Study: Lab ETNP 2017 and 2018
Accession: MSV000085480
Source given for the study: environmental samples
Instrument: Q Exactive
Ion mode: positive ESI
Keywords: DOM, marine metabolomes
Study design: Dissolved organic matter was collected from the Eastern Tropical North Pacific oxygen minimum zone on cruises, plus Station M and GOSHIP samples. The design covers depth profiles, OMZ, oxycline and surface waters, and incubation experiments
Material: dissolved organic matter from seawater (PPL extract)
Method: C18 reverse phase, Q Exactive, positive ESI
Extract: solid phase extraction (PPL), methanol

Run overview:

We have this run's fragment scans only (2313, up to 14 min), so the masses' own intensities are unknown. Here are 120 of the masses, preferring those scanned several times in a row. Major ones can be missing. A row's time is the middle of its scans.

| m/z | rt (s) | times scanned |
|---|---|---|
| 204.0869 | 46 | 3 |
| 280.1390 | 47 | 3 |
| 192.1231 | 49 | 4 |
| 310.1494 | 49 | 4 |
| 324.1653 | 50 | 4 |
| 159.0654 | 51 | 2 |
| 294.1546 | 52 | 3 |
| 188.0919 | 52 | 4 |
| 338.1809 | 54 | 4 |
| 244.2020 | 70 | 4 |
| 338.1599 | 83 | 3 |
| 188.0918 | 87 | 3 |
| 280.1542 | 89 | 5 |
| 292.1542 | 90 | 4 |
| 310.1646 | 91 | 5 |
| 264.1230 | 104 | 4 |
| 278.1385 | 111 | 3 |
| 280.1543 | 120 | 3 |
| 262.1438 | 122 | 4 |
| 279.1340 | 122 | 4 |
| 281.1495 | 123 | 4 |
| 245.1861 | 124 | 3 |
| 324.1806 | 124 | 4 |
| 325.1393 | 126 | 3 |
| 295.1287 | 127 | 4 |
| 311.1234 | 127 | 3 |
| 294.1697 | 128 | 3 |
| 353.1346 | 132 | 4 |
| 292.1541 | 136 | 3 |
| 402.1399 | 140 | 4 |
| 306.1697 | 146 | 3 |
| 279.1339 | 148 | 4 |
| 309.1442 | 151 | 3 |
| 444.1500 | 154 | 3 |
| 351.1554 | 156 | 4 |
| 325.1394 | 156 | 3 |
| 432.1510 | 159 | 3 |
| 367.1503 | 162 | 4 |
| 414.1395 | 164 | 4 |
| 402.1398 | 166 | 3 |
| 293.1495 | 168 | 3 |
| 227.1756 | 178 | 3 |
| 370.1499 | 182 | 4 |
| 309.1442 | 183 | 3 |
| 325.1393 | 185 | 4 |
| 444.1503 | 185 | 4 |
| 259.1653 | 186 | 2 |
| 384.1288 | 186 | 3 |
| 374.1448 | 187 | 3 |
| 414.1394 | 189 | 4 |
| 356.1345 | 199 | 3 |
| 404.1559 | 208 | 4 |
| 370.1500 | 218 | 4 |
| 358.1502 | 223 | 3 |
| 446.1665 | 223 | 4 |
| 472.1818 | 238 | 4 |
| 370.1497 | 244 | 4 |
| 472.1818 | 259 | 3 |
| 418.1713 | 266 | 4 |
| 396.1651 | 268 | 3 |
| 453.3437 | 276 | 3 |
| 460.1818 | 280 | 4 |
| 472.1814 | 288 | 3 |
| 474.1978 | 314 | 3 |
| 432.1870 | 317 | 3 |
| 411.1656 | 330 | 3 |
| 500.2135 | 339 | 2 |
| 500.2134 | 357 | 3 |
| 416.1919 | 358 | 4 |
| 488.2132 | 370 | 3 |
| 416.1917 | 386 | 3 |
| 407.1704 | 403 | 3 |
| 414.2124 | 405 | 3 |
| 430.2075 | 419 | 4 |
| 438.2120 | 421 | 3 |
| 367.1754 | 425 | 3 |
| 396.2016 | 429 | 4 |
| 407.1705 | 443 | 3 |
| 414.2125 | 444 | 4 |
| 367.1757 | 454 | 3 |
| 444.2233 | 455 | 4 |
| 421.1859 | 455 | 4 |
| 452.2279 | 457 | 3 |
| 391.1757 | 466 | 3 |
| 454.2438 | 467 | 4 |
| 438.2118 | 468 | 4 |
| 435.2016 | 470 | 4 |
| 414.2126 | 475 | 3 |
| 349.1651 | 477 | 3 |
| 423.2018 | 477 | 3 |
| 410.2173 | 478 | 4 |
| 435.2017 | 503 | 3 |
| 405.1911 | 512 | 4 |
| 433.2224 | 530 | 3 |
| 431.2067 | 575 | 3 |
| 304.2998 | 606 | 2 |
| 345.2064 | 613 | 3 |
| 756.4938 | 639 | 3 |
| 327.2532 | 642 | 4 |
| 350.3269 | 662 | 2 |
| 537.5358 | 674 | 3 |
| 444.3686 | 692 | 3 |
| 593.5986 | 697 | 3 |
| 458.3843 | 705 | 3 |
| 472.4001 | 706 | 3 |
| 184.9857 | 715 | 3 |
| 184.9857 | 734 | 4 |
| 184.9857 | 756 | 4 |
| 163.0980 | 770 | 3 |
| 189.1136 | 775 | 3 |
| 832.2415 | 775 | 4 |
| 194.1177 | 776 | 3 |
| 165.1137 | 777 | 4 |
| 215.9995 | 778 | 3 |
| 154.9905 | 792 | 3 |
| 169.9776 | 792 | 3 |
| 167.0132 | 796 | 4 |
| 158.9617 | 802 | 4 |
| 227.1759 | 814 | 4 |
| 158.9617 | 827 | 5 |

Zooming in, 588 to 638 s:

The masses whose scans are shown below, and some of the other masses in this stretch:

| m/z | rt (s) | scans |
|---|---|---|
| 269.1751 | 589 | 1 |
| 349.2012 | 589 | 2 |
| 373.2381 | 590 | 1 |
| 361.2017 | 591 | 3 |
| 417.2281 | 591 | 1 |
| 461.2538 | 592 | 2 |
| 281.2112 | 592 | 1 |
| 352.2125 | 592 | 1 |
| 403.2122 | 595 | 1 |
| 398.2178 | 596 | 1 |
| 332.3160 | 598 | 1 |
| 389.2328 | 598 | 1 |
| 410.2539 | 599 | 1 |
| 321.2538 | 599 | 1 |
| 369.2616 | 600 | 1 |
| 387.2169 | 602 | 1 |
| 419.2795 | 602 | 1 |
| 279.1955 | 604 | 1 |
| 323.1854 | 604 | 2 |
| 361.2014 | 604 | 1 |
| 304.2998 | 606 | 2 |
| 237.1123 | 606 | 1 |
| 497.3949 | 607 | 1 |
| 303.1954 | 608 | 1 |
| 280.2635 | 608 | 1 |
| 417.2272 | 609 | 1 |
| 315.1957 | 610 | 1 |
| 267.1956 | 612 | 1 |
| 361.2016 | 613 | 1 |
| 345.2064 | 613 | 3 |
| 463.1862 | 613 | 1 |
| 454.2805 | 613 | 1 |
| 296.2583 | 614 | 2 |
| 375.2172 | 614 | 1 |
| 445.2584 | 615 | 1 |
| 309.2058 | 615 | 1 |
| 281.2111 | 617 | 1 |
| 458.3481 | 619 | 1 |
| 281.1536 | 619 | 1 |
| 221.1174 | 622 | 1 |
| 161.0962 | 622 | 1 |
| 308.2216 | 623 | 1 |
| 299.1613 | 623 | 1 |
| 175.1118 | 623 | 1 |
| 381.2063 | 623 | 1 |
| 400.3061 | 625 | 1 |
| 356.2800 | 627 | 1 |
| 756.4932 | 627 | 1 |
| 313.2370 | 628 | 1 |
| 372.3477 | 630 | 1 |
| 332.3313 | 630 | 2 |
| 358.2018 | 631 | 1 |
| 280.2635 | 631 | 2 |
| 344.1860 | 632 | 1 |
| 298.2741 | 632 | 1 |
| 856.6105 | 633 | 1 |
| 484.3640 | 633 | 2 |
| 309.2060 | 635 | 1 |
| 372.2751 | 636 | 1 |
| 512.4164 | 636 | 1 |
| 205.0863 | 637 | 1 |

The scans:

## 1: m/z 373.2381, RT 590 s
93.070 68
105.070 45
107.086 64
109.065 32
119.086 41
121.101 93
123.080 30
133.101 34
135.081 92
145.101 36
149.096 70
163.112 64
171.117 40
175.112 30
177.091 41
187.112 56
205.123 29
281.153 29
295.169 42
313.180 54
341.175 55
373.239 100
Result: Ion formula probably C23H33O4+.
Annotated peaks:
93.070 = C7H9+
105.070 = C8H9+
107.086 = C8H11+
109.065 = C7H9O+
119.086 = C9H11+
121.101 = C9H13+
123.080 = C8H11O+
133.101 = C10H13+
135.081 = C9H11O+
145.101 = C11H13+
149.096 = C10H13O+
163.112 = C11H15O+
171.117 = C13H15+
175.112 = C12H15O+
177.091 = C11H13O2+
187.112 = C13H15O+
205.123 = C13H17O2+
295.169 = C20H23O2+
313.180 = C20H25O3+
373.239 = C23H33O4+ precursor

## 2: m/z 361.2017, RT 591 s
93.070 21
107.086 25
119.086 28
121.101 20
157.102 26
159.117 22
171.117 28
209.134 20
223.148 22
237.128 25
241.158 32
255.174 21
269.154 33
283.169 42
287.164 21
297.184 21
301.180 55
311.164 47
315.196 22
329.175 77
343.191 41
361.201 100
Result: Ion formula C21H29O5+; adduct and structure open.
Annotated peaks:
93.070 = C7H9+
107.086 = C8H11+
119.086 = C9H11+
121.101 = C9H13+
157.102 = C12H13+
159.117 = C12H15+
171.117 = C13H15+
223.148 = C17H19+
241.158 = C17H21O+
255.174 = C18H23O+
269.154 = C18H21O2+
283.169 = C19H23O2+
287.164 = C18H23O3+
297.184 = C20H25O2+
301.180 = C19H25O3+
311.164 = C20H23O3+
315.196 = C20H27O3+
329.175 = C20H25O4+
343.191 = C21H27O4+
361.201 = C21H29O5+ precursor

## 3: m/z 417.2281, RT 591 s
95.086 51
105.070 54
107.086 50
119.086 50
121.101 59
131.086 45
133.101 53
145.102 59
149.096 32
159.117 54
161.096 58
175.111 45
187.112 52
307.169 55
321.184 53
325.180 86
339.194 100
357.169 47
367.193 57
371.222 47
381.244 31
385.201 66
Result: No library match. No formula scored well. Losses from the precursor: CH4O to 385.201, CH2O2 to 371.222. Low-mass fragments fit 159.117 C12H15+, 149.096 C10H13O+, 145.102 C11H13+, 133.101 C10H13+, 131.086 C10H11+, 121.101 C9H13+, 119.086 C9H11+, 107.086 C8H11+, 105.070 C8H9+, 95.086 C7H11+.

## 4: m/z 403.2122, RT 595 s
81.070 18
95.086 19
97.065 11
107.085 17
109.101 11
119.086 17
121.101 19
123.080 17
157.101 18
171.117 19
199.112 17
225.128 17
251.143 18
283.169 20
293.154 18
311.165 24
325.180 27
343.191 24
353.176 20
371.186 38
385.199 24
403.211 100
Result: Ion formula C23H31O6+; adduct and structure open.
Annotated peaks:
81.070 = C6H9+
95.086 = C7H11+
97.065 = C6H9O+
107.085 = C8H11+
109.101 = C8H13+
119.086 = C9H11+
121.101 = C9H13+
123.080 = C8H11O+
157.101 = C12H13+
171.117 = C13H15+
199.112 = C14H15O+
225.128 = C16H17O+
251.143 = C18H19O+
283.169 = C19H23O2+
293.154 = C20H21O2+
311.165 = C20H23O3+
325.180 = C21H25O3+
343.191 = C21H27O4+
353.176 = C22H25O4+
371.186 = C22H27O5+
403.211 = C23H31O6+ precursor

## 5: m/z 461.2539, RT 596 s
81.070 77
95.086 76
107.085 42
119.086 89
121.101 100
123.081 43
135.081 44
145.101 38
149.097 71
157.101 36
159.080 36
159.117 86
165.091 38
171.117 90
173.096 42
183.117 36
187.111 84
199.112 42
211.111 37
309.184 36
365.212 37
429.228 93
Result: Ion formula probably C26H37O7+.
Annotated peaks:
81.070 = C6H9+
95.086 = C7H11+
107.085 = C8H11+
119.086 = C9H11+
121.101 = C9H13+
123.081 = C8H11O+
135.081 = C9H11O+
145.101 = C11H13+
149.097 = C10H13O+
157.101 = C12H13+
159.080 = C11H11O+
159.117 = C12H15+
165.091 = C10H13O2+
171.117 = C13H15+
173.096 = C12H13O+
183.117 = C14H15+
187.111 = C13H15O+
199.112 = C14H15O+
211.111 = C15H15O+
309.184 = C21H25O2+
365.212 = C24H29O3+
429.228 = C25H33O6+

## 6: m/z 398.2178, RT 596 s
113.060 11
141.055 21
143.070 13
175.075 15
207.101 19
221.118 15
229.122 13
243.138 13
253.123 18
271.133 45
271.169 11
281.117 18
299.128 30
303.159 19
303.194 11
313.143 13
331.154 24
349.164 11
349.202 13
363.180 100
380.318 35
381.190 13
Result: Ion C20H32NO7+, likely [M+NH4]+ of C20H28O7; structure open.
Annotated peaks:
113.060 = C6H9O2+
141.055 = C7H9O3+
143.070 = C7H11O3+
175.075 = C11H11O2+
207.101 = C12H15O3+
221.118 = C13H17O3+
253.123 = C17H17O2+
271.133 = C17H19O3+
271.169 = C18H23O2+
281.117 = C18H17O3+
299.128 = C18H19O4+
303.159 = C18H23O4+
303.194 = C19H27O3+
313.143 = C19H21O4+
331.154 = C19H23O5+
349.164 = C19H25O6+
363.180 = C20H27O6+
381.190 = C20H29O7+

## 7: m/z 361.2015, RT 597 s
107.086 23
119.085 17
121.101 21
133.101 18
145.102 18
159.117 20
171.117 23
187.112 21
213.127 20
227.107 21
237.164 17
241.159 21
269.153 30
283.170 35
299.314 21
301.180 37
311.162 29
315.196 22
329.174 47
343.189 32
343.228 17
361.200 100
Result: Ion formula C21H29O5+; adduct and structure open.
Annotated peaks:
107.086 = C8H11+
119.085 = C9H11+
121.101 = C9H13+
133.101 = C10H13+
145.102 = C11H13+
159.117 = C12H15+
171.117 = C13H15+
187.112 = C13H15O+
213.127 = C15H17O+
227.107 = C15H15O2+
237.164 = C18H21+
241.159 = C17H21O+
269.153 = C18H21O2+
283.170 = C19H23O2+
301.180 = C19H25O3+
315.196 = C20H27O3+
329.174 = C20H25O4+
343.189 = C21H27O4+
361.200 = C21H29O5+ precursor

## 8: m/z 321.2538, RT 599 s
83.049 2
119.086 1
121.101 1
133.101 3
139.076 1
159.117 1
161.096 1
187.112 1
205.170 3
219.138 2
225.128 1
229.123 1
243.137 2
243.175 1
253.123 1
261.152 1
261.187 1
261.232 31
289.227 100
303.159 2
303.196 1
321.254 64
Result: Ion C19H33N2O2+, likely [M+H]+ of C19H32N2O2; structure open.
Annotated peaks:
261.232 = C17H29N2+
289.227 = C18H29N2O+
321.254 = C19H33N2O2+ precursor

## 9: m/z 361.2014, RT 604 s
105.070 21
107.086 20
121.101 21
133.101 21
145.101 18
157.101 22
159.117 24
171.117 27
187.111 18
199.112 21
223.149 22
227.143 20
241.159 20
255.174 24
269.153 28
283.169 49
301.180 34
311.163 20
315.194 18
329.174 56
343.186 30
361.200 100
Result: Ion formula C21H29O5+; adduct and structure open.
Annotated peaks:
105.070 = C8H9+
107.086 = C8H11+
121.101 = C9H13+
133.101 = C10H13+
145.101 = C11H13+
157.101 = C12H13+
159.117 = C12H15+
171.117 = C13H15+
187.111 = C13H15O+
199.112 = C14H15O+
223.149 = C17H19+
227.143 = C16H19O+
241.159 = C17H21O+
255.174 = C18H23O+
269.153 = C18H21O2+
283.169 = C19H23O2+
301.180 = C19H25O3+
311.163 = C20H23O3+
315.194 = C20H27O3+
329.174 = C20H25O4+
361.200 = C21H29O5+ precursor

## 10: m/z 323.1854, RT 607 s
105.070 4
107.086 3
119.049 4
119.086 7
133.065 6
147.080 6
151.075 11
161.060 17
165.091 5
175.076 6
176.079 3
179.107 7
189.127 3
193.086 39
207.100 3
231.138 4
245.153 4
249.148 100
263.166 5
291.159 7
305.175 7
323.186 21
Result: Ion formula C18H27O5+; adduct and structure open.
Annotated peaks:
105.070 = C8H9+
119.086 = C9H11+
133.065 = C9H9O+
147.080 = C10H11O+
151.075 = C9H11O2+
161.060 = C10H9O2+
165.091 = C10H13O2+
175.076 = C11H11O2+
179.107 = C11H15O2+
193.086 = C11H13O3+
231.138 = C15H19O2+
249.148 = C15H21O3+
291.159 = C17H23O4+
305.175 = C18H25O4+
323.186 = C18H27O5+ precursor

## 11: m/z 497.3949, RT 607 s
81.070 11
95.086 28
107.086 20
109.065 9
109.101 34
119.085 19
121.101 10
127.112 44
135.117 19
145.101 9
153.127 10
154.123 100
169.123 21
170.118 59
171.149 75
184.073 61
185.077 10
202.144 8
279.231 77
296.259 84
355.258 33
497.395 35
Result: Best formula C28H49NO5 as [M+NH4]+; not identified further.
Annotated peaks:
81.070 = C6H9+
95.086 = C7H11+
107.086 = C8H11+
109.065 = C7H9O+
109.101 = C8H13+
119.085 = C9H11+
121.101 = C9H13+
127.112 = C8H15O+
135.117 = C10H15+
145.101 = C11H13+
153.127 = C10H17O+
154.123 = C9H16NO+
169.123 = C10H17O2+
170.118 = C9H16NO2+
171.149 = C9H19N2O+
202.144 = C10H20NO3+
279.231 = C18H31O2+
296.259 = C18H34NO2+
355.258 = C19H35N2O4+
497.395 = C28H53N2O5+ precursor

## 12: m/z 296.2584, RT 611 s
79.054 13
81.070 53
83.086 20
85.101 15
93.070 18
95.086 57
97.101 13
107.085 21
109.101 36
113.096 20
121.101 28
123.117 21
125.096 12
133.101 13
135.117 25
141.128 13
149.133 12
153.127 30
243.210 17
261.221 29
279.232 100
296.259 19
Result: Ion formula C18H34NO2+; adduct and structure open.
Annotated peaks:
79.054 = C6H7+
81.070 = C6H9+
83.086 = C6H11+
85.101 = C6H13+
93.070 = C7H9+
95.086 = C7H11+
97.101 = C7H13+
107.085 = C8H11+
109.101 = C8H13+
113.096 = C7H13O+
121.101 = C9H13+
123.117 = C9H15+
125.096 = C8H13O+
133.101 = C10H13+
135.117 = C10H15+
141.128 = C9H17O+
149.133 = C11H17+
153.127 = C10H17O+
243.210 = C18H27+
261.221 = C18H29O+
279.232 = C18H31O2+
296.259 = C18H34NO2+ precursor

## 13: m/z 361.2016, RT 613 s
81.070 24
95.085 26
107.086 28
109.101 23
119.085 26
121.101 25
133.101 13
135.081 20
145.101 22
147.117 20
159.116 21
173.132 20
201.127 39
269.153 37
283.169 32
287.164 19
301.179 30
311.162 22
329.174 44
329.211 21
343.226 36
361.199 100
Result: Ion formula C21H29O5+; adduct and structure open.
Annotated peaks:
81.070 = C6H9+
95.085 = C7H11+
107.086 = C8H11+
109.101 = C8H13+
119.085 = C9H11+
121.101 = C9H13+
133.101 = C10H13+
135.081 = C9H11O+
145.101 = C11H13+
147.117 = C11H15+
159.116 = C12H15+
173.132 = C13H17+
201.127 = C14H17O+
269.153 = C18H21O2+
283.169 = C19H23O2+
287.164 = C18H23O3+
301.179 = C19H25O3+
329.174 = C20H25O4+
361.199 = C21H29O5+ precursor

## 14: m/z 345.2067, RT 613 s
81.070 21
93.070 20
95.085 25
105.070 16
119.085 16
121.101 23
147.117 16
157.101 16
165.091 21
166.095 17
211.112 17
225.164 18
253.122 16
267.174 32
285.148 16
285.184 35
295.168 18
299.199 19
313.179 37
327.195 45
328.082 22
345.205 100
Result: Ion formula C21H29O4+; adduct and structure open.
Annotated peaks:
81.070 = C6H9+
93.070 = C7H9+
95.085 = C7H11+
105.070 = C8H9+
119.085 = C9H11+
121.101 = C9H13+
147.117 = C11H15+
157.101 = C12H13+
165.091 = C10H13O2+
211.112 = C15H15O+
225.164 = C17H21+
267.174 = C19H23O+
285.148 = C18H21O3+
285.184 = C19H25O2+
313.179 = C20H25O3+
327.195 = C21H27O3+
345.205 = C21H29O4+ precursor

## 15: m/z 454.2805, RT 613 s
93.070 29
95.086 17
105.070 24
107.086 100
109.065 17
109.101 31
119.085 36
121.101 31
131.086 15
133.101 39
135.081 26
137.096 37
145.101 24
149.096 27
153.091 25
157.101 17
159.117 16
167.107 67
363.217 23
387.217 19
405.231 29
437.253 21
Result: Ion C24H40NO7+, likely [M+NH4]+ of C24H36O7; structure open.
Annotated peaks:
93.070 = C7H9+
95.086 = C7H11+
105.070 = C8H9+
107.086 = C8H11+
109.065 = C7H9O+
109.101 = C8H13+
119.085 = C9H11+
121.101 = C9H13+
131.086 = C10H11+
133.101 = C10H13+
135.081 = C9H11O+
137.096 = C9H13O+
145.101 = C11H13+
149.096 = C10H13O+
153.091 = C9H13O2+
157.101 = C12H13+
159.117 = C12H15+
167.107 = C10H15O2+
363.217 = C21H31O5+
387.217 = C23H31O5+
437.253 = C24H37O7+

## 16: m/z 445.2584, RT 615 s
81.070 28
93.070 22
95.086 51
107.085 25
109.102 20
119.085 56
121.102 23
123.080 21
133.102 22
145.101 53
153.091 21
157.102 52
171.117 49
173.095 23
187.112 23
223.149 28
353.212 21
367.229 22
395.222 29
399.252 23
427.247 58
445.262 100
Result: Ion formula C26H37O6+; adduct and structure open.
Annotated peaks:
81.070 = C6H9+
93.070 = C7H9+
95.086 = C7H11+
107.085 = C8H11+
109.102 = C8H13+
119.085 = C9H11+
121.102 = C9H13+
123.080 = C8H11O+
133.102 = C10H13+
145.101 = C11H13+
153.091 = C9H13O2+
157.102 = C12H13+
171.117 = C13H15+
173.095 = C12H13O+
187.112 = C13H15O+
223.149 = C17H19+
353.212 = C23H29O3+
395.222 = C25H31O4+
399.252 = C25H35O4+
427.247 = C26H35O5+
445.262 = C26H37O6+ precursor

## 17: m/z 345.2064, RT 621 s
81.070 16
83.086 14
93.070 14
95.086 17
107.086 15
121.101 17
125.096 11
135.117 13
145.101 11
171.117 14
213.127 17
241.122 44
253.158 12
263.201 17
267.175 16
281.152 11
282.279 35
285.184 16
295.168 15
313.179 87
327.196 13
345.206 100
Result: Ion formula C21H29O4+; adduct and structure open.
Annotated peaks:
81.070 = C6H9+
83.086 = C6H11+
93.070 = C7H9+
95.086 = C7H11+
107.086 = C8H11+
121.101 = C9H13+
125.096 = C8H13O+
135.117 = C10H15+
145.101 = C11H13+
171.117 = C13H15+
213.127 = C15H17O+
241.122 = C16H17O2+
253.158 = C18H21O+
263.201 = C17H27O2+
267.175 = C19H23O+
285.184 = C19H25O2+
295.168 = C20H23O2+
313.179 = C20H25O3+
327.196 = C21H27O3+
345.206 = C21H29O4+ precursor

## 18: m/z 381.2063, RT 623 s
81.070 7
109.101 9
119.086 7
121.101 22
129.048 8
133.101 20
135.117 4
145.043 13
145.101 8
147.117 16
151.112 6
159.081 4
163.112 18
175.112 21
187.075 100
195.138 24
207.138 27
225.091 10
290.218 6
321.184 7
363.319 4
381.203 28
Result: Ion formula C24H29O4+; adduct and structure open.
Annotated peaks:
81.070 = C6H9+
109.101 = C8H13+
119.086 = C9H11+
121.101 = C9H13+
133.101 = C10H13+
145.101 = C11H13+
147.117 = C11H15+
151.112 = C10H15O+
159.081 = C11H11O+
163.112 = C11H15O+
175.112 = C12H15O+
187.075 = C12H11O2+
195.138 = C12H19O2+
207.138 = C13H19O2+
225.091 = C15H13O2+
381.203 = C24H29O4+ precursor

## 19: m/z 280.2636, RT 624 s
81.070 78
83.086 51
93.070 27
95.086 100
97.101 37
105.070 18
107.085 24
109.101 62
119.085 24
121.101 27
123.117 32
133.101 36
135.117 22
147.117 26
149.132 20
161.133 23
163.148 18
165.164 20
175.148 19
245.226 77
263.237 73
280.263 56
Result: Ion formula C18H34NO+; adduct and structure open.
Annotated peaks:
81.070 = C6H9+
83.086 = C6H11+
93.070 = C7H9+
95.086 = C7H11+
97.101 = C7H13+
105.070 = C8H9+
107.085 = C8H11+
109.101 = C8H13+
119.085 = C9H11+
121.101 = C9H13+
123.117 = C9H15+
133.101 = C10H13+
135.117 = C10H15+
147.117 = C11H15+
149.132 = C11H17+
163.148 = C12H19+
165.164 = C12H21+
245.226 = C18H29+
263.237 = C18H31O+
280.263 = C18H34NO+ precursor

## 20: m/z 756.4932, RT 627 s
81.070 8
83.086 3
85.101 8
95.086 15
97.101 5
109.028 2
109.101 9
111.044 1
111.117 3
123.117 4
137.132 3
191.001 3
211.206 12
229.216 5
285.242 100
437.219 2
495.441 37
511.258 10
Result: sulfoquinovosyldiacylglycerol; SQDG 14:0_14:0; C37H70O12S; [M+NH4]+. Branching and the place of the chain on the backbone are not determined.
Annotated peaks:
81.070 = C6H9+
85.101 = C6H13+
95.086 = C7H11+
97.101 = C7H13+
109.101 = C8H13+
123.117 = C9H15+
211.206 = C14H27O+
229.216 = C14H29O2+
285.242 = C17H33O3+
495.441 = C31H59O4+
511.258 = C23H43O10S+

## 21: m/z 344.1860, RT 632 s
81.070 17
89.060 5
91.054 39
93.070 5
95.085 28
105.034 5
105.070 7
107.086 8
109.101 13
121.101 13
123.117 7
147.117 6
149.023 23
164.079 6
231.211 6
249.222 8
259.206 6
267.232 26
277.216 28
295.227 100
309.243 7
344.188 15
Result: Ion formula probably C20H26NO4+.

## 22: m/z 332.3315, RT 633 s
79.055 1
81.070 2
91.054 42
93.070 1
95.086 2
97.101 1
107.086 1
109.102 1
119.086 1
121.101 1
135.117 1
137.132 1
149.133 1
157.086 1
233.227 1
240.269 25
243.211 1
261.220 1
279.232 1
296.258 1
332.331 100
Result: [M]+ of C23H42N: Benzyl-dimethyl-tetradecylammonium, CCCCCCCCCCCCCC[N+](C)(C)Cc1ccccc1, or an isomer much like it.
Annotated peaks:
91.054 = C7H7+
95.086 = C7H11+
240.269 = C16H34N+
332.331 = C23H42N+ precursor

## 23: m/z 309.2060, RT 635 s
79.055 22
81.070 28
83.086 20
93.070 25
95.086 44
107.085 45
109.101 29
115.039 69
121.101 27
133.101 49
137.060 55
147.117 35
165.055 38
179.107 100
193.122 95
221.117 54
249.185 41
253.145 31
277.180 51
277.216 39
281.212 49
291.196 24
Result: Ion formula C18H29O4+; adduct and structure open.
Annotated peaks:
79.055 = C6H7+
81.070 = C6H9+
83.086 = C6H11+
93.070 = C7H9+
95.086 = C7H11+
107.085 = C8H11+
109.101 = C8H13+
115.039 = C5H7O3+
121.101 = C9H13+
133.101 = C10H13+
137.060 = C8H9O2+
147.117 = C11H15+
165.055 = C9H9O3+
179.107 = C11H15O2+
193.122 = C12H17O2+
221.117 = C13H17O3+
249.185 = C16H25O2+
253.145 = C14H21O4+
277.180 = C17H25O3+
281.212 = C17H29O3+
291.196 = C18H27O3+

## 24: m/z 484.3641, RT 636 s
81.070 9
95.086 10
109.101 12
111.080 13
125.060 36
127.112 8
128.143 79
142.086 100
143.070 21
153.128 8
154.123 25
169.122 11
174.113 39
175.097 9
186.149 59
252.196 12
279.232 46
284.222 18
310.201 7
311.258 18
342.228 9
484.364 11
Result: Ion formula C27H50NO6+; adduct and structure open.
Annotated peaks:
81.070 = C6H9+
95.086 = C7H11+
109.101 = C8H13+
111.080 = C7H11O+
125.060 = C7H9O2+
127.112 = C8H15O+
128.143 = C8H18N+
142.086 = C7H12NO2+
143.070 = C7H11O3+
153.128 = C10H17O+
154.123 = C9H16NO+
169.122 = C10H17O2+
174.113 = C8H16NO3+
175.097 = C8H15O4+
186.149 = C10H20NO2+
252.196 = C15H26NO2+
279.232 = C18H31O2+
284.222 = C16H30NO3+
310.201 = C17H28NO4+
311.258 = C19H35O3+
342.228 = C18H32NO5+
484.364 = C27H50NO6+ precursor

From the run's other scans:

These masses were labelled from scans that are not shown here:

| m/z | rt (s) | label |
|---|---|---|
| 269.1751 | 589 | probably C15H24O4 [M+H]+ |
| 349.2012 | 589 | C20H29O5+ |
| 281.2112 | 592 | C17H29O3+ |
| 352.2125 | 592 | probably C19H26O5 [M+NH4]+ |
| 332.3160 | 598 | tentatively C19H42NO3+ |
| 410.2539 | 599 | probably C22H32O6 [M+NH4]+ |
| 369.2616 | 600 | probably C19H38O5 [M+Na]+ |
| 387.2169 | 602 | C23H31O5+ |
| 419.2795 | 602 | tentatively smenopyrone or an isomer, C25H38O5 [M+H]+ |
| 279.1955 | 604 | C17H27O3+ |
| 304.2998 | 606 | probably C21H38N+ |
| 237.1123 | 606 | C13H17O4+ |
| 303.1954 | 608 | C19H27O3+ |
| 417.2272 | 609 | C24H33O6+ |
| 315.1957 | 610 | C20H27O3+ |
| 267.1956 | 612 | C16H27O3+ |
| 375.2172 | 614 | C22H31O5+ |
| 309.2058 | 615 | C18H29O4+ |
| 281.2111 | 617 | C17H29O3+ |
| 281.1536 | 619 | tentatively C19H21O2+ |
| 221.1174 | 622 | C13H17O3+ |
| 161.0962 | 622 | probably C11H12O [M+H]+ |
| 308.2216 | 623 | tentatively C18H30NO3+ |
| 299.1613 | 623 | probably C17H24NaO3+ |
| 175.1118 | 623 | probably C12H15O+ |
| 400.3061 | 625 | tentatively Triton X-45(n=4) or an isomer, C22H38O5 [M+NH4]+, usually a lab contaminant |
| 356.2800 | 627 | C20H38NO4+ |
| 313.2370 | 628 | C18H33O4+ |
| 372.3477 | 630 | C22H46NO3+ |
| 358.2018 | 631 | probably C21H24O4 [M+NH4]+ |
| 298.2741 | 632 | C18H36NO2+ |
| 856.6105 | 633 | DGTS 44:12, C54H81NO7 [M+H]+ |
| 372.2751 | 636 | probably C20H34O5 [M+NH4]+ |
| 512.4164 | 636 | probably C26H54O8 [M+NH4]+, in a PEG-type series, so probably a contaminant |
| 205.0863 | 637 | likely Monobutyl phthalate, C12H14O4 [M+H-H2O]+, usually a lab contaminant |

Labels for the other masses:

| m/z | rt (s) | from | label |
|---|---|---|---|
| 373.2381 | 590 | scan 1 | tentatively C23H33O4+ |
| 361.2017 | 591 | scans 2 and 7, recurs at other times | C21H29O5+ (perhaps background, or a peak's tail) |
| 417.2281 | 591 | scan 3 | unlabelled |
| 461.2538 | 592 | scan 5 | tentatively C26H37O7+ |
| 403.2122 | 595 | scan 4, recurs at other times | C23H31O6+ (perhaps background, or a peak's tail) |
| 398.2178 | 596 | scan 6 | probably C20H28O7 [M+NH4]+ |
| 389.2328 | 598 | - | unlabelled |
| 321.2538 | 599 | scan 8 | probably C19H32N2O2 [M+H]+ |
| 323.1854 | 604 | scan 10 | C18H27O5+ |
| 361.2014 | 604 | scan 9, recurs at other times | C21H29O5+ (perhaps background, or a peak's tail) |
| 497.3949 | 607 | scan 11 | probably C28H49NO5 [M+NH4]+ |
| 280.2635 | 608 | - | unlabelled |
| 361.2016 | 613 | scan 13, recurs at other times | C21H29O5+ (perhaps background, or a peak's tail) |
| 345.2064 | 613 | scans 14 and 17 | C21H29O4+ |
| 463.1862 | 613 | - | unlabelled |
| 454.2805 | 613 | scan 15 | probably C24H36O7 [M+NH4]+ |
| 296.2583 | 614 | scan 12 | C18H34NO2+ |
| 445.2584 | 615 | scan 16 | C26H37O6+ |
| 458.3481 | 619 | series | likely a PEG-type polymer or detergent, one of a series with steps of C2H4O |
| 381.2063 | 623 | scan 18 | C24H29O4+ |
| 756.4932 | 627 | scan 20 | SQDG 14:0_14:0, C37H70O12S [M+NH4]+ |
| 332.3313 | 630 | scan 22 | Benzyl-dimethyl-tetradecylammonium or an isomer, C23H42N [M]+, usually a lab contaminant |
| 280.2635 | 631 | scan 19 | C18H34NO+ |
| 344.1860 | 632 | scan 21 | tentatively C20H26NO4+ |
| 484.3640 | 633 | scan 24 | C27H50NO6+ |
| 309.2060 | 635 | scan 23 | C18H29O4+ |